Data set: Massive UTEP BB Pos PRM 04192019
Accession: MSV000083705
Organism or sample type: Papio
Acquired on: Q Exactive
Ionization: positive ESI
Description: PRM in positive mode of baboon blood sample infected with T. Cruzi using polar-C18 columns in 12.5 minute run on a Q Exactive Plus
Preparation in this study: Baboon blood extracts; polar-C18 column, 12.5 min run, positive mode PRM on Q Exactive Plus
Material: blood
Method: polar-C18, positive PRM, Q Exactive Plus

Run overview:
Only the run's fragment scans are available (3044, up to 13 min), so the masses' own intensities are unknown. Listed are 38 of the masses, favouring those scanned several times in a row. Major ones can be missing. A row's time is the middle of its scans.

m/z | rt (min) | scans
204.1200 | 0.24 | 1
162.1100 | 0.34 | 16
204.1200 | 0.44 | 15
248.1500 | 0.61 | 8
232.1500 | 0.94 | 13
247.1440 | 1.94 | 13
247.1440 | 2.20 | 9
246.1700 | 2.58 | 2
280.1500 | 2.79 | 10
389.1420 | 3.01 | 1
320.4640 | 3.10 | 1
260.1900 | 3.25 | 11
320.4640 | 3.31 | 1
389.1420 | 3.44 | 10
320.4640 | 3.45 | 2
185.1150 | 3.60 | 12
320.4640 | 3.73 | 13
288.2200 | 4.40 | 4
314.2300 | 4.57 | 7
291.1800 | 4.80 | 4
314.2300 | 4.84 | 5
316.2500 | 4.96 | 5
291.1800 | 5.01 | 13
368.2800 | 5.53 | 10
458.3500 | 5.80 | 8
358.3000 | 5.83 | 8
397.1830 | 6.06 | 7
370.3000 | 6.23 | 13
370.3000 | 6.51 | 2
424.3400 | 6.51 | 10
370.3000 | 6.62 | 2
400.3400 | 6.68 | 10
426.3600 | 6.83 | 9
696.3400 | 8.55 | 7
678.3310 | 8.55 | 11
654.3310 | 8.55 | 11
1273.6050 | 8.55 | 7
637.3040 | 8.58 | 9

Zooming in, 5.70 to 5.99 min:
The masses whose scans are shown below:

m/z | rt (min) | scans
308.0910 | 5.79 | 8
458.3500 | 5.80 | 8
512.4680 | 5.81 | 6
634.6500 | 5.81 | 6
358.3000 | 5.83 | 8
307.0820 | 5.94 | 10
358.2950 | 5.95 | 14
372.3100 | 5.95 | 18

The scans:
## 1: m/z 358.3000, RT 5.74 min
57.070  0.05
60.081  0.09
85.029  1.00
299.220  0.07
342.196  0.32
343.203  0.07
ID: By mass alone: 85.029 C4H5O2+, 60.081 C3H10N+.

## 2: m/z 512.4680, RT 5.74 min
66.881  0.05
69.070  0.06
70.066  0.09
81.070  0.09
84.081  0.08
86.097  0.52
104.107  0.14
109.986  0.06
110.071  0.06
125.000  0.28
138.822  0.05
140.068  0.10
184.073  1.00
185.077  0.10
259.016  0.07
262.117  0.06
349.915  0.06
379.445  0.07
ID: By mass alone: 104.107 C5H14NO+, 86.097 C5H12N+, 84.081 C5H10N+, 81.070 C6H9+, 70.066 C4H8N+, 69.070 C5H9+.

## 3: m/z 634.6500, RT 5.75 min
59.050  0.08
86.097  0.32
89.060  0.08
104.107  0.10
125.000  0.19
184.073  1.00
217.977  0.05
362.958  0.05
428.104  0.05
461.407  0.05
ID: By mass alone: 104.107 C5H14NO+, 89.060 C4H9O2+, 86.097 C5H12N+, 59.050 C3H7O+.

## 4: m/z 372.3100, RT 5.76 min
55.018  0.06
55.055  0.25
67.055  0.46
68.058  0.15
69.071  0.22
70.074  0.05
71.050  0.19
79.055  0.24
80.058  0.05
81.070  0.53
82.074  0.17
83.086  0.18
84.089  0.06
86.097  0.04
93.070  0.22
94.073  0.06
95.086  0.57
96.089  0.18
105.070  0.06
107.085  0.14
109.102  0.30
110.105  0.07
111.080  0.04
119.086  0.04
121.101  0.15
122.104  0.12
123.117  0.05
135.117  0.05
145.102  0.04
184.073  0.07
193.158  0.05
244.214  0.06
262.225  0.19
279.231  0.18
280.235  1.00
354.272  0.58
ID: Best ion formula, uncertain: C21H42NO4+. Estimated probability 0.88.
Assigned peaks: 55.018 = C3H3O+; 55.055 = C4H7+; 67.055 = C5H7+; 69.071 = C5H9+; 71.050 = C4H7O+; 79.055 = C6H7+; 81.070 = C6H9+; 83.086 = C6H11+; 93.070 = C7H9+; 95.086 = C7H11+; 105.070 = C8H9+; 107.085 = C8H11+; 109.102 = C8H13+; 111.080 = C7H11O+; 119.086 = C9H11+; 121.101 = C9H13+; 123.117 = C9H15+; 135.117 = C10H15+; 145.102 = C11H13+; 193.158 = C13H21O+; 279.231 = C18H31O2+

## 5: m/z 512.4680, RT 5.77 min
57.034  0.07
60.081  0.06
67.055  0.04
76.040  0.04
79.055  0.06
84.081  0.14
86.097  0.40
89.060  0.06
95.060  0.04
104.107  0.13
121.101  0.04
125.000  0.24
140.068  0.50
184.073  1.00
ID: By mass alone: 104.107 C5H14NO+, 89.060 C4H9O2+, 86.097 C5H12N+, 84.081 C5H10N+, 79.055 C6H7+, 60.081 C3H10N+, 57.034 C3H5O+.

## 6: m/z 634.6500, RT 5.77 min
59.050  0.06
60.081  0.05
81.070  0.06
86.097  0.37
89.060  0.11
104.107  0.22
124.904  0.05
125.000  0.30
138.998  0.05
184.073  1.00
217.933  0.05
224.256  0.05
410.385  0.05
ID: By mass alone: 104.107 C5H14NO+, 89.060 C4H9O2+, 86.097 C5H12N+, 81.070 C6H9+, 59.050 C3H7O+.

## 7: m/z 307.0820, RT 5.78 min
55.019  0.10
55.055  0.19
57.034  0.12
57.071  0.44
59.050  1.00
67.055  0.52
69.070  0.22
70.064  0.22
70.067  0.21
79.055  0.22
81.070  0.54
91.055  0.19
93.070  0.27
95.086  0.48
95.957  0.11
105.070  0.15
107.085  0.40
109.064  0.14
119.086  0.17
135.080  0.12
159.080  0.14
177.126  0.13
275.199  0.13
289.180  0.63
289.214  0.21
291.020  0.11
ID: Best ion formula, uncertain: C16H11N4O3+. The call may need more than this one scan.

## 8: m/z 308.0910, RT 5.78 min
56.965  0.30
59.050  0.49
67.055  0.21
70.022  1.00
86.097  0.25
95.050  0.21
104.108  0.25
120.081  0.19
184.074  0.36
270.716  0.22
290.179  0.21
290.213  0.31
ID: By mass alone: 120.081 C8H10N+, 104.108 C5H14NO+, 86.097 C5H12N+, 67.055 C5H7+, 59.050 C3H7O+.

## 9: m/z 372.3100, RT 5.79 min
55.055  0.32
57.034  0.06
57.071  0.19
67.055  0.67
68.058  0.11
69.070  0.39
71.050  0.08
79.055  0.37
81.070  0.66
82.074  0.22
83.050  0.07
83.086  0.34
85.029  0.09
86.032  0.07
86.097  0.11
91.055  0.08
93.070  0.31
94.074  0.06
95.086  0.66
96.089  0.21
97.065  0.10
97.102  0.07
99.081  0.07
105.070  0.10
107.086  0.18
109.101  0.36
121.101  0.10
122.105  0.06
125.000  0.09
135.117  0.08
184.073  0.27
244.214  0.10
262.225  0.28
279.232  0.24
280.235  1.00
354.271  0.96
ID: Best ion formula, uncertain: C21H42NO4+. Estimated probability 0.88.
Assigned peaks: 55.055 = C4H7+; 57.034 = C3H5O+; 57.071 = C4H9+; 67.055 = C5H7+; 69.070 = C5H9+; 71.050 = C4H7O+; 79.055 = C6H7+; 81.070 = C6H9+; 83.050 = C5H7O+; 83.086 = C6H11+; 85.029 = C4H5O2+; 91.055 = C7H7+; 93.070 = C7H9+; 95.086 = C7H11+; 97.065 = C6H9O+; 97.102 = C7H13+; 99.081 = C6H11O+; 105.070 = C8H9+; 107.086 = C8H11+; 109.101 = C8H13+; 121.101 = C9H13+; 135.117 = C10H15+; 279.232 = C18H31O2+

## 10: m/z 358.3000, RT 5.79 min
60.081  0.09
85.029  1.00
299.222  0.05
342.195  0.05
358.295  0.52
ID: By mass alone: 85.029 C4H5O2+, 60.081 C3H10N+.

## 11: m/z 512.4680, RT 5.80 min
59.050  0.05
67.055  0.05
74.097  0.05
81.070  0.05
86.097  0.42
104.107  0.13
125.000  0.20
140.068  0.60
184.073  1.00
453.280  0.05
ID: By mass alone: 104.107 C5H14NO+, 86.097 C5H12N+, 74.097 C4H12N+, 67.055 C5H7+, 59.050 C3H7O+.

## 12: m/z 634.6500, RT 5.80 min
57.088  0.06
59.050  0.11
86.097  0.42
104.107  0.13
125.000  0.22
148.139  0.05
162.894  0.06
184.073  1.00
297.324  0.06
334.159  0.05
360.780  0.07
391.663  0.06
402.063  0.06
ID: By mass alone: 104.107 C5H14NO+, 86.097 C5H12N+, 59.050 C3H7O+.

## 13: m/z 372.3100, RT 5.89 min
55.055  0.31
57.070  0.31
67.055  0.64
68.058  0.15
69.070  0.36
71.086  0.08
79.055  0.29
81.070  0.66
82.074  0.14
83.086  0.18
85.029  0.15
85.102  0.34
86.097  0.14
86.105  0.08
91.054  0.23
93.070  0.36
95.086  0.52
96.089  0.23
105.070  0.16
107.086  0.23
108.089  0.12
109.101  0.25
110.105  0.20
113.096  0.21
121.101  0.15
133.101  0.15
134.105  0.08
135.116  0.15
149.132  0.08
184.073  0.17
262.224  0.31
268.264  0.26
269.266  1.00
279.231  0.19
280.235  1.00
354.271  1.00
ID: Best ion formula, uncertain: C21H42NO4+. Estimated probability 0.84. Class: Fatty Acyls. This scan alone may not settle the call.
Assigned peaks: 55.055 = C4H7+; 57.070 = C4H9+; 67.055 = C5H7+; 69.070 = C5H9+; 71.086 = C5H11+; 79.055 = C6H7+; 81.070 = C6H9+; 83.086 = C6H11+; 85.029 = C4H5O2+; 85.102 = C6H13+; 86.097 = C5H12N+; 91.054 = C7H7+; 93.070 = C7H9+; 95.086 = C7H11+; 105.070 = C8H9+; 107.086 = C8H11+; 109.101 = C8H13+; 113.096 = C7H13O+; 121.101 = C9H13+; 133.101 = C10H13+; 135.116 = C10H15+; 149.132 = C11H17+; 268.264 = C17H34NO+; 279.231 = C18H31O2+

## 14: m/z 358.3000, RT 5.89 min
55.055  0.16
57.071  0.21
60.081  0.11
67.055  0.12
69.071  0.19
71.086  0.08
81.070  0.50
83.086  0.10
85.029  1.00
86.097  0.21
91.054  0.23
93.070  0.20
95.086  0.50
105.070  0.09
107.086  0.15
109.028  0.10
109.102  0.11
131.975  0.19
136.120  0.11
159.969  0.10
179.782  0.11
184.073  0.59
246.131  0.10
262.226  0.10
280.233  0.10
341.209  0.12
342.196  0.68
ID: By mass alone: 109.102 C8H13+, 107.086 C8H11+, 95.086 C7H11+, 93.070 C7H9+, 91.054 C7H7+, 86.097 C5H12N+, 85.029 C4H5O2+, 83.086 C6H11+, 81.070 C6H9+, 71.086 C5H11+, 69.071 C5H9+, 67.055 C5H7+, 60.081 C3H10N+, 57.071 C4H9+, 55.055 C4H7+.

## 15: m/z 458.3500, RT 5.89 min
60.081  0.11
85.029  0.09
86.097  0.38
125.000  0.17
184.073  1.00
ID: By mass alone: 86.097 C5H12N+, 85.029 C4H5O2+, 60.081 C3H10N+.

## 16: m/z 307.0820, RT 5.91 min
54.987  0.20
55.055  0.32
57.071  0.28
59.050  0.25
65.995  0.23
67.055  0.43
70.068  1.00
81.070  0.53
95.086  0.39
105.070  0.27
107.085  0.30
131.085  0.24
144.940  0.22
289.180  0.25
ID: By mass alone: 95.086 C7H11+, 81.070 C6H9+, 67.055 C5H7+, 59.050 C3H7O+, 57.071 C4H9+, 55.055 C4H7+.

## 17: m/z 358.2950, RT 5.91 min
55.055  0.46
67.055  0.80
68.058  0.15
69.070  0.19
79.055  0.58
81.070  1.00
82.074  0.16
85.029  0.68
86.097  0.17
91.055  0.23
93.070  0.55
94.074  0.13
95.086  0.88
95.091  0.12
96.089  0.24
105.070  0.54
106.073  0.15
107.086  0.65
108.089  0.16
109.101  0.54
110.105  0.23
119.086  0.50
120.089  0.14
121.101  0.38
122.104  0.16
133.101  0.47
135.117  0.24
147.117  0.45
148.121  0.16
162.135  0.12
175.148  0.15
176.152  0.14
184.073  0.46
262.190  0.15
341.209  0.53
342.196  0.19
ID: Ranked ion formulas (unconfirmed): C20H40NO4+ 0.64. If C20H40NO4+: fragments: 175.148 C13H19+, 147.117 C11H15+, 135.117 C10H15+, 133.101 C10H13+, 121.101 C9H13+, 119.086 C9H11+, 109.101 C8H13+, 107.086 C8H11+, 105.070 C8H9+, 95.086 C7H11+, 93.070 C7H9+, 91.055 C7H7+, 86.097 C5H12N+, 85.029 C4H5O2+, 81.070 C6H9+, 79.055 C6H7+, 69.070 C5H9+, 67.055 C5H7+, 55.055 C4H7+.

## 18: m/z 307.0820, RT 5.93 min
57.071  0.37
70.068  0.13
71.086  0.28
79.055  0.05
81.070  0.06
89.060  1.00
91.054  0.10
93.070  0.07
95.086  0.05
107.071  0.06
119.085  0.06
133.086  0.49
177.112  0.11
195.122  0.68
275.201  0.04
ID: By mass alone: 107.071 C4H11O3+, 93.070 C7H9+, 91.054 C7H7+, 89.060 C4H9O2+, 81.070 C6H9+, 71.086 C5H11+, 57.071 C4H9+. Ranked ion formulas (unconfirmed): C12H19O7S+ 0.14.

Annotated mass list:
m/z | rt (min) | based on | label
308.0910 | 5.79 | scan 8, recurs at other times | not assigned (perhaps background, or a peak's tail)
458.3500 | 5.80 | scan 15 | not assigned
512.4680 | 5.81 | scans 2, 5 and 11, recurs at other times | not assigned (perhaps background, or a peak's tail)
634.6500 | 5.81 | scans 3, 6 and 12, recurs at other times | not assigned (perhaps background, or a peak's tail)
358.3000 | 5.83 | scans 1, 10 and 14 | not assigned
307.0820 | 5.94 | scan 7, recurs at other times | tentatively C16H11N4O3+ (perhaps background, or a peak's tail)
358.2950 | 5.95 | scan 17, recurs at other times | not assigned (perhaps background, or a peak's tail)
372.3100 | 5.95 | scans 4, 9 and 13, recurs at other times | tentatively C21H42NO4+ (perhaps background, or a peak's tail)